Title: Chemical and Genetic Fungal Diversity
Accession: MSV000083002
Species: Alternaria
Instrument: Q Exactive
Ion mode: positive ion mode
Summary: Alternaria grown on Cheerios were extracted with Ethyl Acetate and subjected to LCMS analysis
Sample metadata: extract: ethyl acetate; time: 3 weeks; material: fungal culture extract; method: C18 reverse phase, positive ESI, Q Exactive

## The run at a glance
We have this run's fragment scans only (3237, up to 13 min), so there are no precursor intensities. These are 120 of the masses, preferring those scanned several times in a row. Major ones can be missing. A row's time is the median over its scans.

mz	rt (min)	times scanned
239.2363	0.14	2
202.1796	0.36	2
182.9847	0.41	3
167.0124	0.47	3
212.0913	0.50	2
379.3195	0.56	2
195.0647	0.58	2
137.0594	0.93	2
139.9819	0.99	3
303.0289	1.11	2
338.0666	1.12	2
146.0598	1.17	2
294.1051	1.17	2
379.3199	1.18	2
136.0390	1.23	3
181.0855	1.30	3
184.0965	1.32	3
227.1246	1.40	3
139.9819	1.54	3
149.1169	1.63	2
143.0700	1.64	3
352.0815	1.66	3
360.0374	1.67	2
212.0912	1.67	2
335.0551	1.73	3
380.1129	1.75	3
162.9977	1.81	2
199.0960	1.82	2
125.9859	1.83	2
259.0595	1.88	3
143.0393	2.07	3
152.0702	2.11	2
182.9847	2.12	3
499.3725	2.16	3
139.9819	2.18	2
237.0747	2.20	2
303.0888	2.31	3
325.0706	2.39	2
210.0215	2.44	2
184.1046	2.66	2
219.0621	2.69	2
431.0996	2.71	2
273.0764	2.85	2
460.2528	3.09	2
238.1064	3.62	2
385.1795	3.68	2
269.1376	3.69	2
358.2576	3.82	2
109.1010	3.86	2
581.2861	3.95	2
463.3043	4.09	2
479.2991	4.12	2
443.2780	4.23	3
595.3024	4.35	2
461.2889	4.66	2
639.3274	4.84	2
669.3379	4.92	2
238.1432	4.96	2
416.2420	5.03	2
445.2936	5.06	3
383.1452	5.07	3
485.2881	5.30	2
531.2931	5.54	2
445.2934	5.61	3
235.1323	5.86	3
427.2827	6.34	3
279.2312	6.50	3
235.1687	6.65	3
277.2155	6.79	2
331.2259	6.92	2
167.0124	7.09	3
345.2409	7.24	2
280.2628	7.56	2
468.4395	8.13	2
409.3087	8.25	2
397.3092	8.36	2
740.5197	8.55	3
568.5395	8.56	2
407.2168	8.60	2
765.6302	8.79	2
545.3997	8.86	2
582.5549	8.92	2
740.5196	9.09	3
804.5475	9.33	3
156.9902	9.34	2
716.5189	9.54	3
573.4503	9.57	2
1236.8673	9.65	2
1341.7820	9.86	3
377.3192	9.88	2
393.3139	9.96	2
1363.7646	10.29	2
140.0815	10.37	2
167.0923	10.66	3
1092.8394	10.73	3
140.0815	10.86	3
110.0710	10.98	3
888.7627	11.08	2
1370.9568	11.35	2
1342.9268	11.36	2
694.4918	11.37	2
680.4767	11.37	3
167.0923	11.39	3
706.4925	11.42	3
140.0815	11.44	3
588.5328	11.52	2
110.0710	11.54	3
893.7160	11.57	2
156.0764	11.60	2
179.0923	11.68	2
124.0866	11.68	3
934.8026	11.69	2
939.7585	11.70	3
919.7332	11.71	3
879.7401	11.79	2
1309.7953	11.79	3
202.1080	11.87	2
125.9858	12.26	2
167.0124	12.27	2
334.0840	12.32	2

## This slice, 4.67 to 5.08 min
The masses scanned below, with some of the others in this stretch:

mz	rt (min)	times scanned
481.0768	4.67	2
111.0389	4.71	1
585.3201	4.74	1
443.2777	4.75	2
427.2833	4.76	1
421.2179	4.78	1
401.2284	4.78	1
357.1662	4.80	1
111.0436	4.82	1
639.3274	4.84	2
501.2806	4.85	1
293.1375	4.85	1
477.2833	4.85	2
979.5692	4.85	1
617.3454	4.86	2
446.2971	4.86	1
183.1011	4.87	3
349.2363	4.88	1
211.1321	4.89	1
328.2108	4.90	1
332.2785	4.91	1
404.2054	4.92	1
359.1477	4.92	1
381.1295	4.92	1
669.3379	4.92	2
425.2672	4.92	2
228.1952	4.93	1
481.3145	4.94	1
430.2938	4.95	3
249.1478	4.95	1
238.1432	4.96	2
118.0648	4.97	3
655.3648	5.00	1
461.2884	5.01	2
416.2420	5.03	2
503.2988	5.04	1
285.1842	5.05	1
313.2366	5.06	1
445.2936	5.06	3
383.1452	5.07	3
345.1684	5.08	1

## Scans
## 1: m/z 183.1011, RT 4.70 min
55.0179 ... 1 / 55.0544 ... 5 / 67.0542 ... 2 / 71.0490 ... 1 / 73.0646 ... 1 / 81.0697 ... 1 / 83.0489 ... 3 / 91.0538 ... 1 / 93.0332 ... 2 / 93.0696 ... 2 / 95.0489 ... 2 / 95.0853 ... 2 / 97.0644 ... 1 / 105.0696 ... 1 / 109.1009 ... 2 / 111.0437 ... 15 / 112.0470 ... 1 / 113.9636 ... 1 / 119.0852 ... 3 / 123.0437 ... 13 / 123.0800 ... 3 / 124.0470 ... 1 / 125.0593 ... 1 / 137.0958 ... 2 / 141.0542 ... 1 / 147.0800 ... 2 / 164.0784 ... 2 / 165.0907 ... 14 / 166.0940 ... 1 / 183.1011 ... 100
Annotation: The ion is C10H15O3+.
Assigned peaks:
  183.1011 precursor
  165.0907 C10H13O2+ (loss of H2O)
  147.0800 C10H11O+ (loss of 2 H2O)
  141.0542 C7H9O3+ (loss of C3H6)
  137.0958 C9H13O+ (loss of CH2O2)
  125.0593 C7H9O2+ (loss of C3H6O)
  123.0800 C8H11O+ (loss of C2H4O2)
  123.0437 C7H7O2+ (loss of C3H8O)
  119.0852 C9H11+ (loss of CH2O2 + H2O)
  111.0437 C6H7O2+ (loss of C4H8O)
  109.1009 C8H13+ (loss of C2H2O3)
  95.0853 C7H11+ (loss of C3H4O3)
  95.0489 C6H7O+ (loss of C4H8O2)
  93.0696 C7H9+ (loss of C3H6O3)
  93.0332 C6H5O+ (loss of C4H10O2)
  91.0538 C7H7+ (loss of C3H8O3)
  83.0489 C5H7O+ (loss of C5H8O2)
  81.0697 C6H9+ (loss of C4H6O3)
  73.0646 C4H9O+ (loss of C6H6O2)
  67.0542 C5H7+ (loss of C5H8O3)
  55.0544 C4H7+ (loss of C6H8O3)
  55.0179 C3H3O+ (loss of C7H12O2)

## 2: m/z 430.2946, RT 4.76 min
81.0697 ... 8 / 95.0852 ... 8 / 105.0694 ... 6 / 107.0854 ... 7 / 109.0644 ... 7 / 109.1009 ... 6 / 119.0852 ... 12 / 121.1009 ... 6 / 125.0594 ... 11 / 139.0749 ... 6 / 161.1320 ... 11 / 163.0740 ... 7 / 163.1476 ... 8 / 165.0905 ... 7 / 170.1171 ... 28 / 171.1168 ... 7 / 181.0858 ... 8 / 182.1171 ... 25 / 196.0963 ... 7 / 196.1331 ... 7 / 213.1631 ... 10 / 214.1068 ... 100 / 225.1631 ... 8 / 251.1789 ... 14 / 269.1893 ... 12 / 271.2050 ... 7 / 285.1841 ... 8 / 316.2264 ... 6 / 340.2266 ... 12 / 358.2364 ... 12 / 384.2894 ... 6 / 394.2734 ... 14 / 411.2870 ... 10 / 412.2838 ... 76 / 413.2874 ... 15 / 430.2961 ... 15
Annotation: C26H39NO4, [M+H]+: CCC(C)c1c(O)c(C(=O)C2C3C(C)CC(C)CC3C=CC2C2(C)OC2C)c(O)n1C or an isomer (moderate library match).
Assigned peaks:
  430.2961 precursor
  412.2838 C26H38NO3+ (loss of H2O)
  394.2734 C26H36NO2+ (loss of 2 H2O)
  384.2894 C25H38NO2+ (loss of CH2O2)
  358.2364 C22H32NO3+ (loss of C4H8O)
  340.2266 C22H30NO2+ (loss of C4H10O2)
  316.2264 C20H30NO2+ (loss of C6H10O2)
  285.1841 C19H25O2+ (loss of C7H15NO2)
  225.1631 C17H21+
  214.1068 C10H16NO4+
  213.1631 C16H21+
  196.1331 C11H18NO2+
  196.0963 C10H14NO3+
  182.1171 C10H16NO2+
  171.1168 C13H15+
  170.1171 C9H16NO2+
  163.1476 C12H19+
  161.1320 C12H17+
  121.1009 C9H13+
  119.0852 C9H11+
  109.1009 C8H13+
  107.0854 C8H11+
  105.0694 C8H9+
  95.0852 C7H11+
  81.0697 C6H9+

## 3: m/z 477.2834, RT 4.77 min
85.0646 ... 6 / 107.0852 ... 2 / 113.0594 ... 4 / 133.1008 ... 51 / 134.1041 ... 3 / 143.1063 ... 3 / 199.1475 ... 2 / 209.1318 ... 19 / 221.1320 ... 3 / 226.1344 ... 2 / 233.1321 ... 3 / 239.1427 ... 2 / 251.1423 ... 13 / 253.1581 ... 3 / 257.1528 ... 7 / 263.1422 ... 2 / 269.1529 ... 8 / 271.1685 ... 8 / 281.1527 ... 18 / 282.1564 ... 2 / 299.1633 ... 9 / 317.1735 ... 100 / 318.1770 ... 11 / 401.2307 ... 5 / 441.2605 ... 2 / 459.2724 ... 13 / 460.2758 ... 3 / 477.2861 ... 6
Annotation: The ion is C27H41O7+.
Assigned peaks:
  477.2861 precursor
  459.2724 C27H39O6+ (loss of H2O)
  401.2307 C24H33O5+ (loss of C3H8O2)
  317.1735 C19H25O4+ (loss of C8H16O3)
  299.1633 C19H23O3+ (loss of C8H18O4)
  271.1685 C18H23O2+
  269.1529 C18H21O2+
  257.1528 C17H21O2+
  251.1423 C18H19O+
  209.1318 C16H17+
  133.1008 C10H13+
  113.0594 C6H9O2+
  85.0646 C5H9O+

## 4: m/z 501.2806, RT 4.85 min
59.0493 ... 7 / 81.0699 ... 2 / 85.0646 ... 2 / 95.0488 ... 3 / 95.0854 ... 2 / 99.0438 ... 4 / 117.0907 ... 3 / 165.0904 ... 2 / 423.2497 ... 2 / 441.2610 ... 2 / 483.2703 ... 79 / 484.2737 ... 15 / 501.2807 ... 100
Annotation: Ion C27H42NaO7+, likely [M+Na]+ of C27H42O7; structure open. Class: Steroids and steroid derivatives.
Structure candidates for C27H42O7 [M+Na]+, most likely first:
  0.27 CC(C)(O)CCC(O)C(C)(O)C1CCC2(O)C3=CC(=O)C4CC(=O)C(O)CC4(C)C3CCC12C
  0.06 CC1(C)CCC(C(C)(O)C2CCC3(O)C4=CC(=O)C5(O)CC(O)C(O)CC5(C)C4CCC23C)O1
  0.05 CC(C)(O)CCC(O)C(C)(O)C1CC=C2C3=C(CCC21C)C1(C)CC(O)C(O)CC1(O)C(=O)C3
  0.62 other
Assigned peaks:
  501.2807 precursor
  483.2703 C27H40NaO6+ (loss of H2O)
  99.0438 C5H7O2+
  95.0488 C6H7O+
  59.0493 C3H7O+

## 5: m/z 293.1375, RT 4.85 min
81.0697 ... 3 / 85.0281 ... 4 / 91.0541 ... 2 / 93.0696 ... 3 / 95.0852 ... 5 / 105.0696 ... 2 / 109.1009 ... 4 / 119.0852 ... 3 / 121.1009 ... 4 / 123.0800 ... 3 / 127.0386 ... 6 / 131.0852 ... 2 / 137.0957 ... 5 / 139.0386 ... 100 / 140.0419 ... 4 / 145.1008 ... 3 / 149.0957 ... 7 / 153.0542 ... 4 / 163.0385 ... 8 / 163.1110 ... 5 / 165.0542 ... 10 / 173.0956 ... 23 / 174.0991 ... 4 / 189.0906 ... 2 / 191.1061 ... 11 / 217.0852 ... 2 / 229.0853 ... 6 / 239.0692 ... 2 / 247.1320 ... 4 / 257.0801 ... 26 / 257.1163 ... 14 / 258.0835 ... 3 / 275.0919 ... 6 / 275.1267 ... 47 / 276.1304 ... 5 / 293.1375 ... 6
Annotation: The ion is C16H21O5+.
Assigned peaks:
  293.1375 precursor
  275.1267 C16H19O4+ (loss of H2O)
  257.1163 C16H17O3+ (loss of 2 H2O)
  229.0853 C14H13O3+
  191.1061 C12H15O2+ (loss of C4H6O3)
  173.0956 C12H13O+ (loss of C4H8O4)
  165.0542 C9H9O3+ (loss of C7H12O2)
  163.1110 C11H15O+ (loss of C5H6O4)
  163.0385 C9H7O3+ (loss of C7H14O2)
  149.0957 C10H13O+ (loss of C6H8O4)
  139.0386 C7H7O3+ (loss of C9H14O2)
  137.0957 C9H13O+ (loss of C7H8O4)
  127.0386 C6H7O3+ (loss of C10H14O2)
  95.0852 C7H11+ (loss of C9H10O5)

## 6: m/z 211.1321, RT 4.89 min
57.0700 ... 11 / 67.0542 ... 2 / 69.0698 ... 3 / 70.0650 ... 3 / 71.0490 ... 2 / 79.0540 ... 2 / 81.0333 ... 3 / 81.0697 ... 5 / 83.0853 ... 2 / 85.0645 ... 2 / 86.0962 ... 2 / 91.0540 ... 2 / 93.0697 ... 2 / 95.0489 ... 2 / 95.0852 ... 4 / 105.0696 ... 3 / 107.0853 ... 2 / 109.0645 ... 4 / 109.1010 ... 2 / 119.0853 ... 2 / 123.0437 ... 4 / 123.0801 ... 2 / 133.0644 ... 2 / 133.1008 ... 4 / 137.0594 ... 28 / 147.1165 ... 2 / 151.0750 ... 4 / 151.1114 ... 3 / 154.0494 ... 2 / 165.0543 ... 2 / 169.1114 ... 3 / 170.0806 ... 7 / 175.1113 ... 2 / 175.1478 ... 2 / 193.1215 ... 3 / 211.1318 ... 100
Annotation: The ion is C12H19O3+.
Assigned peaks:
  211.1318 precursor
  193.1215 C12H17O2+ (loss of H2O)
  175.1113 C12H15O+ (loss of 2 H2O)
  151.1114 C10H15O+ (loss of C2H4O2)
  151.0750 C9H11O2+ (loss of C3H8O)
  147.1165 C11H15+ (loss of CH2O2 + H2O)
  137.0594 C8H9O2+ (loss of C4H10O)
  133.1008 C10H13+ (loss of C2H6O3)
  133.0644 C9H9O+
  123.0801 C8H11O+ (loss of C4H8O2)
  123.0437 C7H7O2+ (loss of C5H12O)
  119.0853 C9H11+ (loss of C3H8O3)
  109.1010 C8H13+ (loss of C4H6O3)
  109.0645 C7H9O+ (loss of C5H10O2)
  107.0853 C8H11+ (loss of C4H8O3)
  105.0696 C8H9+ (loss of C4H10O3)
  95.0852 C7H11+ (loss of C5H8O3)
  95.0489 C6H7O+ (loss of C6H12O2)
  93.0697 C7H9+ (loss of C5H10O3)
  91.0540 C7H7+ (loss of C5H12O3)
  85.0645 C5H9O+ (loss of C7H10O2)
  83.0853 C6H11+ (loss of C6H8O3)
  81.0697 C6H9+ (loss of C6H10O3)
  81.0333 C5H5O+ (loss of C7H14O2)
  79.0540 C6H7+ (loss of C6H12O3)
  71.0490 C4H7O+ (loss of C8H12O2)
  69.0698 C5H9+ (loss of C7H10O3)
  67.0542 C5H7+ (loss of C7H12O3)
  57.0700 C4H9+ (loss of C8H10O3)

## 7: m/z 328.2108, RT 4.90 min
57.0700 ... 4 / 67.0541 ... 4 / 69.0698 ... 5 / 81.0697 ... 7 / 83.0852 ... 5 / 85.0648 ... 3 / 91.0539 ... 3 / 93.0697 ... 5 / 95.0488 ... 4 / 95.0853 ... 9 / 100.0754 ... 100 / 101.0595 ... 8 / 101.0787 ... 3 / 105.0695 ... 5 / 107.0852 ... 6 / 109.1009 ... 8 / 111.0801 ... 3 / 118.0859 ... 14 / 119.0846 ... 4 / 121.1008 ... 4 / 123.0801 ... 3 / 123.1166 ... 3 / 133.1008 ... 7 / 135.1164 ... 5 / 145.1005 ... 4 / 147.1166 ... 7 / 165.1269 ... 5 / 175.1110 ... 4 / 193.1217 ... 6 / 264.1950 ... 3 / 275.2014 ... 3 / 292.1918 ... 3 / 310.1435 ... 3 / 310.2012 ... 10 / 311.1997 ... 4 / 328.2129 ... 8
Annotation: The ion is C17H30NO5+.
Assigned peaks:
  328.2129 precursor
  310.2012 C17H28NO4+ (loss of H2O)
  193.1217 C12H17O2+ (loss of C5H13NO3)
  175.1110 C12H15O+
  165.1269 C11H17O+ (loss of C6H13NO4)
  147.1166 C11H15+ (loss of C6H15NO5)
  135.1164 C10H15+ (loss of C7H15NO5)
  133.1008 C10H13+ (loss of C7H17NO5)
  121.1008 C9H13+
  118.0859 C5H12NO2+
  109.1009 C8H13+
  107.0852 C8H11+
  105.0695 C8H9+
  101.0595 C5H9O2+
  100.0754 C5H10NO+
  95.0853 C7H11+
  93.0697 C7H9+
  83.0852 C6H11+
  81.0697 C6H9+
  69.0698 C5H9+
  67.0541 C5H7+

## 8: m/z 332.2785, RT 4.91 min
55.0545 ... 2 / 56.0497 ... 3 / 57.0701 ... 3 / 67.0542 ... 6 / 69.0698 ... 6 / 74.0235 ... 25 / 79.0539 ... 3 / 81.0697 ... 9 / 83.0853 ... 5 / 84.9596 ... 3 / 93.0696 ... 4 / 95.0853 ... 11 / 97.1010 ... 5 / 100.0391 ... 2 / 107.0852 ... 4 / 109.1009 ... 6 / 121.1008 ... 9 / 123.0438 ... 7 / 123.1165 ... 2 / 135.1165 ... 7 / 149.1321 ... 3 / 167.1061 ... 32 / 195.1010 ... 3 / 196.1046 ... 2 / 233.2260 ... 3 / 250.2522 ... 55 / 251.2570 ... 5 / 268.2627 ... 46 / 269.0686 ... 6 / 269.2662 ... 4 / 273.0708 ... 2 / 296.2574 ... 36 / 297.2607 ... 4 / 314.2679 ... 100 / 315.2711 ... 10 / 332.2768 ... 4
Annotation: Ion C18H38NO4+, likely [M+H]+ of C18H37NO4; structure open.
Structure candidates for C18H37NO4 [M+H]+, most likely first:
  0.10 Simplifungin, CCCCCCC(O)CCCCCCCCC(O)C(N)C(=O)O
  0.03 CCCCCCCCCCCCCC(O)CC(O)C(N)C(=O)O (in silico)
  0.87 other
Assigned peaks:
  332.2768 precursor
  314.2679 C18H36NO3+ (loss of H2O)
  296.2574 C18H34NO2+ (loss of 2 H2O)
  268.2627 C17H34NO+ (loss of CH2O2 + H2O)
  250.2522 C17H32N+
  167.1061 C10H15O2+
  135.1165 C10H15+
  123.0438 C7H7O2+
  121.1008 C9H13+
  109.1009 C8H13+
  107.0852 C8H11+
  97.1010 C7H13+
  95.0853 C7H11+
  83.0853 C6H11+
  81.0697 C6H9+
  74.0235 C2H4NO2+
  69.0698 C5H9+
  67.0542 C5H7+

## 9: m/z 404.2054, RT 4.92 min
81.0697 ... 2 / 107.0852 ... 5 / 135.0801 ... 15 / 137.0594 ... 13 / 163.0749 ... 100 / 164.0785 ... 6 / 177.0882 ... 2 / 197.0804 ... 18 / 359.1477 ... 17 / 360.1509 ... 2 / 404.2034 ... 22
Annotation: The ion is C22H30NO6+.
Assigned peaks:
  404.2034 precursor
  359.1477 C20H23O6+ (loss of C2H7N)
  197.0804 C10H13O4+
  163.0749 C10H11O2+
  137.0594 C8H9O2+
  135.0801 C9H11O+
  107.0852 C8H11+

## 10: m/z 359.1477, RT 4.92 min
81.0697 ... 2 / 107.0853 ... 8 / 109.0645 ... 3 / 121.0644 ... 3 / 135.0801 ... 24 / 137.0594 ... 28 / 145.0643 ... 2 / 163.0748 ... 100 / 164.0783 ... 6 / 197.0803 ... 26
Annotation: The ion is C20H23O6+.
Assigned peaks:
  197.0803 C10H13O4+ (loss of C10H10O2)
  163.0748 C10H11O2+ (loss of C10H12O4)
  137.0594 C8H9O2+
  135.0801 C9H11O+
  107.0853 C8H11+

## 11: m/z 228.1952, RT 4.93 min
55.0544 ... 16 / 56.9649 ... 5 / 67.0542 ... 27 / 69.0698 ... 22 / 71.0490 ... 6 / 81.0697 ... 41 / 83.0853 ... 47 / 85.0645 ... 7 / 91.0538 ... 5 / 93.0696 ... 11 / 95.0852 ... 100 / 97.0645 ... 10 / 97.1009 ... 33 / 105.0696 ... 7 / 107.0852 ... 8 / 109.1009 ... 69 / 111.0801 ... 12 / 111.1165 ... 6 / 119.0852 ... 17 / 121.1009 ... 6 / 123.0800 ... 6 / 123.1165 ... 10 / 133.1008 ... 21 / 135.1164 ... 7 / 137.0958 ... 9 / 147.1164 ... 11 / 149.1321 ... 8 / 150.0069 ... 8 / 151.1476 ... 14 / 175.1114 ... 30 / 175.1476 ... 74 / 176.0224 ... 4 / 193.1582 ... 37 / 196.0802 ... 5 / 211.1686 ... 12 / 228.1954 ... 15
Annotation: The ion is C13H26NO2+. Class: Fatty Acyls.
Assigned peaks:
  228.1954 precursor
  211.1686 C13H23O2+ (loss of NH3)
  193.1582 C13H21O+ (loss of H2O + NH3)
  175.1476 C13H19+ (loss of 2 H2O + NH3)
  151.1476 C11H19+ (loss of C2H7NO2)
  149.1321 C11H17+
  147.1164 C11H15+
  135.1164 C10H15+
  133.1008 C10H13+
  123.1165 C9H15+ (loss of C4H11NO2)
  123.0800 C8H11O+
  121.1009 C9H13+
  119.0852 C9H11+
  111.1165 C8H15+ (loss of C5H11NO2)
  111.0801 C7H11O+ (loss of C6H15NO)
  109.1009 C8H13+ (loss of C5H13NO2)
  107.0852 C8H11+
  105.0696 C8H9+
  97.1009 C7H13+ (loss of C6H13NO2)
  97.0645 C6H9O+ (loss of C7H17NO)
  95.0852 C7H11+ (loss of C6H15NO2)
  93.0696 C7H9+
  91.0538 C7H7+
  85.0645 C5H9O+ (loss of C8H17NO)
  83.0853 C6H11+ (loss of C7H15NO2)
  81.0697 C6H9+ (loss of C7H17NO2)
  71.0490 C4H7O+ (loss of C9H19NO)
  69.0698 C5H9+ (loss of C8H17NO2)
  67.0542 C5H7+ (loss of C8H19NO2)
  55.0544 C4H7+ (loss of C9H19NO2)

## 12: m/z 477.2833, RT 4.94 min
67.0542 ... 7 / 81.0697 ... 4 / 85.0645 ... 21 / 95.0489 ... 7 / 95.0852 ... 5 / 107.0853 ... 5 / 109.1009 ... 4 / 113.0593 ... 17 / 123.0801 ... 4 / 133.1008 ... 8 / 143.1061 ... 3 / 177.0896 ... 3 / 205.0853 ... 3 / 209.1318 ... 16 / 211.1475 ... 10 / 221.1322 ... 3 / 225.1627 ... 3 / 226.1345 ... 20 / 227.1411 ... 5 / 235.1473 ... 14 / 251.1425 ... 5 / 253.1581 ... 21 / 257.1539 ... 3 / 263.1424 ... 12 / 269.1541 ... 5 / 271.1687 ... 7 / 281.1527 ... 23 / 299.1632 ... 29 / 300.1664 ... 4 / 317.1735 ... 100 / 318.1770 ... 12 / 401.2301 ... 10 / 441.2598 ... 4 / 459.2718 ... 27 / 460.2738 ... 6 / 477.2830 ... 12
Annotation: The ion is C27H41O7+.
Assigned peaks:
  477.2830 precursor
  459.2718 C27H39O6+ (loss of H2O)
  401.2301 C24H33O5+ (loss of C3H8O2)
  317.1735 C19H25O4+ (loss of C8H16O3)
  299.1632 C19H23O3+ (loss of C8H18O4)
  271.1687 C18H23O2+
  253.1581 C18H21O+
  251.1425 C18H19O+
  235.1473 C18H19+
  226.1345 C16H18O+•
  211.1475 C16H19+
  209.1318 C16H17+
  133.1008 C10H13+
  113.0593 C6H9O2+
  107.0853 C8H11+
  95.0852 C7H11+
  95.0489 C6H7O+
  85.0645 C5H9O+
  67.0542 C5H7+

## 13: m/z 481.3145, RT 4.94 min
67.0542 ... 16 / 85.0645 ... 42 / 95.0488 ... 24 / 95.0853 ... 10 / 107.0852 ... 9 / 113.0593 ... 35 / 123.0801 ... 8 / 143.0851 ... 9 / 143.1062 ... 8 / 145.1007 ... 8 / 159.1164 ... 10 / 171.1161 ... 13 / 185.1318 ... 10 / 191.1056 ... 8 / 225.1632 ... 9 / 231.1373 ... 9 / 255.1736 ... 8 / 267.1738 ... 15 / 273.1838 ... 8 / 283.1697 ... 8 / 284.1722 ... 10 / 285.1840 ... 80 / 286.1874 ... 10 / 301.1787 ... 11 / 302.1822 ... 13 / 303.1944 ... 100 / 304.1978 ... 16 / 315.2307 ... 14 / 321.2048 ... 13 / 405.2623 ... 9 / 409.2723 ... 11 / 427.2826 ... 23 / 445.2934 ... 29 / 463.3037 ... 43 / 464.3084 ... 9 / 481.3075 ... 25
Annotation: Ion C27H45O7+, likely [M+H]+ of C27H44O7; structure open. Class: Steroids and steroid derivatives.
Assigned peaks:
  463.3037 C27H43O6+ (loss of H2O)
  445.2934 C27H41O5+ (loss of 2 H2O)
  427.2826 C27H39O4+ (loss of 3 H2O)
  409.2723 C27H37O3+
  405.2623 C24H37O5+ (loss of C3H8O2)
  321.2048 C19H29O4+ (loss of C8H16O3)
  315.2307 C21H31O2+ (loss of C6H14O5)
  303.1944 C19H27O3+ (loss of C8H18O4)
  273.1838 C18H25O2+
  255.1736 C18H23O+
  231.1373 C15H19O2+
  225.1632 C17H21+
  191.1056 C12H15O2+
  185.1318 C14H17+
  171.1161 C13H15+
  159.1164 C12H15+
  145.1007 C11H13+
  143.1062 C8H15O2+
  143.0851 C11H11+
  123.0801 C8H11O+
  113.0593 C6H9O2+
  107.0852 C8H11+
  95.0853 C7H11+
  95.0488 C6H7O+
  85.0645 C5H9O+
  67.0542 C5H7+

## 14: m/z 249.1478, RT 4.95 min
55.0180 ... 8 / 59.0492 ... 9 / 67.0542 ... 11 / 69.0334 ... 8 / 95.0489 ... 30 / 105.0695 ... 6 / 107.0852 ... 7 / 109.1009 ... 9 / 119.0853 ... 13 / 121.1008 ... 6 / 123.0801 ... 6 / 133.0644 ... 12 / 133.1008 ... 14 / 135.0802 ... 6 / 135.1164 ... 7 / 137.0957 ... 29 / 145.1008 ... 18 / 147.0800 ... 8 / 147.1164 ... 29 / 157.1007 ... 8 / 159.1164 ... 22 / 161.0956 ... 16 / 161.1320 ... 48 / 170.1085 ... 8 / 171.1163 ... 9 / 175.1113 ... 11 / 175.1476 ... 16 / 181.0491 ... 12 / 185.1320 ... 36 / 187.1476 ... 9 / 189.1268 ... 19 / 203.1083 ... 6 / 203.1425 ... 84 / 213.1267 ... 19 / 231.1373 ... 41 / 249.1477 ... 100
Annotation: Ion C15H21O3+, likely [M+H]+ of C15H20O3; structure open. Class: Prenol lipids.
Assigned peaks:
  249.1477 precursor
  231.1373 C15H19O2+ (loss of H2O)
  213.1267 C15H17O+ (loss of 2 H2O)
  203.1425 C14H19O+ (loss of CH2O2)
  189.1268 C13H17O+ (loss of C2H4O2)
  187.1476 C14H19+ (loss of CH2O3)
  185.1320 C14H17+ (loss of CH2O2 + H2O)
  175.1476 C13H19+ (loss of C2H2O3)
  175.1113 C12H15O+ (loss of C3H6O2)
  171.1163 C13H15+ (loss of C2H6O3)
  161.1320 C12H17+ (loss of C3H4O3)
  161.0956 C11H13O+ (loss of C4H8O2)
  159.1164 C12H15+ (loss of C3H6O3)
  157.1007 C12H13+ (loss of C3H8O3)
  147.1164 C11H15+ (loss of C4H6O3)
  147.0800 C10H11O+ (loss of C5H10O2)
  145.1008 C11H13+ (loss of C4H8O3)
  137.0957 C9H13O+ (loss of C6H8O2)
  135.1164 C10H15+ (loss of C5H6O3)
  135.0802 C9H11O+ (loss of C6H10O2)
  133.1008 C10H13+ (loss of C5H8O3)
  133.0644 C9H9O+ (loss of C6H12O2)
  123.0801 C8H11O+ (loss of C7H10O2)
  121.1008 C9H13+ (loss of C6H8O3)
  119.0853 C9H11+ (loss of C6H10O3)
  109.1009 C8H13+ (loss of C7H8O3)
  107.0852 C8H11+ (loss of C7H10O3)
  105.0695 C8H9+ (loss of C7H12O3)
  95.0489 C6H7O+ (loss of C9H14O2)
  69.0334 C4H5O+ (loss of C11H16O2)
  67.0542 C5H7+ (loss of C10H14O3)
  59.0492 C3H7O+ (loss of C12H14O2)
  55.0180 C3H3O+ (loss of C12H18O2)

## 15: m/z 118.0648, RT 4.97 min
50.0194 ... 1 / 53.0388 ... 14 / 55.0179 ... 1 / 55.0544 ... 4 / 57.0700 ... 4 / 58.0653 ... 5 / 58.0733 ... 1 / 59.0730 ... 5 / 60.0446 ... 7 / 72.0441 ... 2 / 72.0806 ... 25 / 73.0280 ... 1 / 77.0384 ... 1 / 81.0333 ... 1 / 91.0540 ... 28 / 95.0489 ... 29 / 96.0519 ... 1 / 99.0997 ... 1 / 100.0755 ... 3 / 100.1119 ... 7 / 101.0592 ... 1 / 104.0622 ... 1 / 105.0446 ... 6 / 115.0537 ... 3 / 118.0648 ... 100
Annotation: Ion formula probably C8H8N+.

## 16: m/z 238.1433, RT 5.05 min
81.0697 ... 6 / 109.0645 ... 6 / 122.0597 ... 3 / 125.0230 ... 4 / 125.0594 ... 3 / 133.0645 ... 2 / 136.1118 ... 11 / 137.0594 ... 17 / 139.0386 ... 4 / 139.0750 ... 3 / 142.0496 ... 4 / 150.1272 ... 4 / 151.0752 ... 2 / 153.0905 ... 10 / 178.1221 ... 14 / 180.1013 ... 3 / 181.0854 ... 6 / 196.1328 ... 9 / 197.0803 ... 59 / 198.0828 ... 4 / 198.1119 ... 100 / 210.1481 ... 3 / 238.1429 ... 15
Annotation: Ion formula probably C13H20NO3+.
Assigned peaks:
  238.1429 precursor
  198.1119 C10H16NO3+ (loss of C3H4)
  196.1328 C11H18NO2+ (loss of C2H2O)
  181.0854 C10H13O3+ (loss of C3H7N)
  178.1221 C11H16NO+ (loss of C2H4O2)
  153.0905 C9H13O2+ (loss of C4H7NO)
  150.1272 C10H16N+ (loss of C3H4O3)
  137.0594 C8H9O2+ (loss of C5H11NO)
  136.1118 C9H14N+ (loss of C4H6O3)
  109.0645 C7H9O+ (loss of C6H11NO2)
  81.0697 C6H9+ (loss of C7H11NO3)

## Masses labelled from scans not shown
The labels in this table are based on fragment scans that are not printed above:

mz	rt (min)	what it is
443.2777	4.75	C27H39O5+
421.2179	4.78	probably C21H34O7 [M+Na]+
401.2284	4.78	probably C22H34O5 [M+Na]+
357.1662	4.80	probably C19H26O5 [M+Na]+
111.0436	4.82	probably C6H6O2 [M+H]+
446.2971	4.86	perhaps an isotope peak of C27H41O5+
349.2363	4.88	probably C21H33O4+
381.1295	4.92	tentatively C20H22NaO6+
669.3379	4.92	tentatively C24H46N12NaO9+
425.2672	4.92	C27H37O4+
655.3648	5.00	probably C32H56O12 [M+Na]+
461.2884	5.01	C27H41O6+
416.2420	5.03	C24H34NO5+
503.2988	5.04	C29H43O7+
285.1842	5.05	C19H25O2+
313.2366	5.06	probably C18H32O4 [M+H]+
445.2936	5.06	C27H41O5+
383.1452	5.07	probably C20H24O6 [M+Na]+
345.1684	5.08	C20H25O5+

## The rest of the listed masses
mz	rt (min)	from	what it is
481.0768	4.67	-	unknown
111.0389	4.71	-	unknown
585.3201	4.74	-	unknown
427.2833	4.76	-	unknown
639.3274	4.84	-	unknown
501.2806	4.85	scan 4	probably C27H42O7 [M+Na]+
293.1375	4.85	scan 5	C16H21O5+
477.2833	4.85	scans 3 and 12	C27H41O7+
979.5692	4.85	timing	probably [2M+Na]+ of the molecule that gives 501.2806 (C27H42O7)
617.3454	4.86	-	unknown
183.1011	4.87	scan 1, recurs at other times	C10H15O3+ (perhaps background, or a peak's tail)
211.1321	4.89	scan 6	C12H19O3+
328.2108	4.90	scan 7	C17H30NO5+
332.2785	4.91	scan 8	probably C18H37NO4 [M+H]+
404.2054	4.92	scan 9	C22H30NO6+
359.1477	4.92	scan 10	C20H23O6+
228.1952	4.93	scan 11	C13H26NO2+
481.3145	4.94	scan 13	probably C27H44O7 [M+H]+
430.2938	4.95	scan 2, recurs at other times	tentatively CCC(C)c1c(O)c(C(=O)C2C3C(C)CC(C)CC3C=CC2C2(C)OC2C)c(O)n1C or an isomer, C26H39NO4 [M+H]+ (perhaps background, or a peak's tail)
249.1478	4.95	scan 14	probably C15H20O3 [M+H]+
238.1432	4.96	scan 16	tentatively C13H20NO3+
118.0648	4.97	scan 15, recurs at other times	tentatively C8H8N+ (perhaps background, or a peak's tail)

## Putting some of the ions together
- At 4.85 min, 2 masses probably come from one molecule, C27H42O7: 501.2806 [M+Na]+ and 979.5692 [2M+Na]+.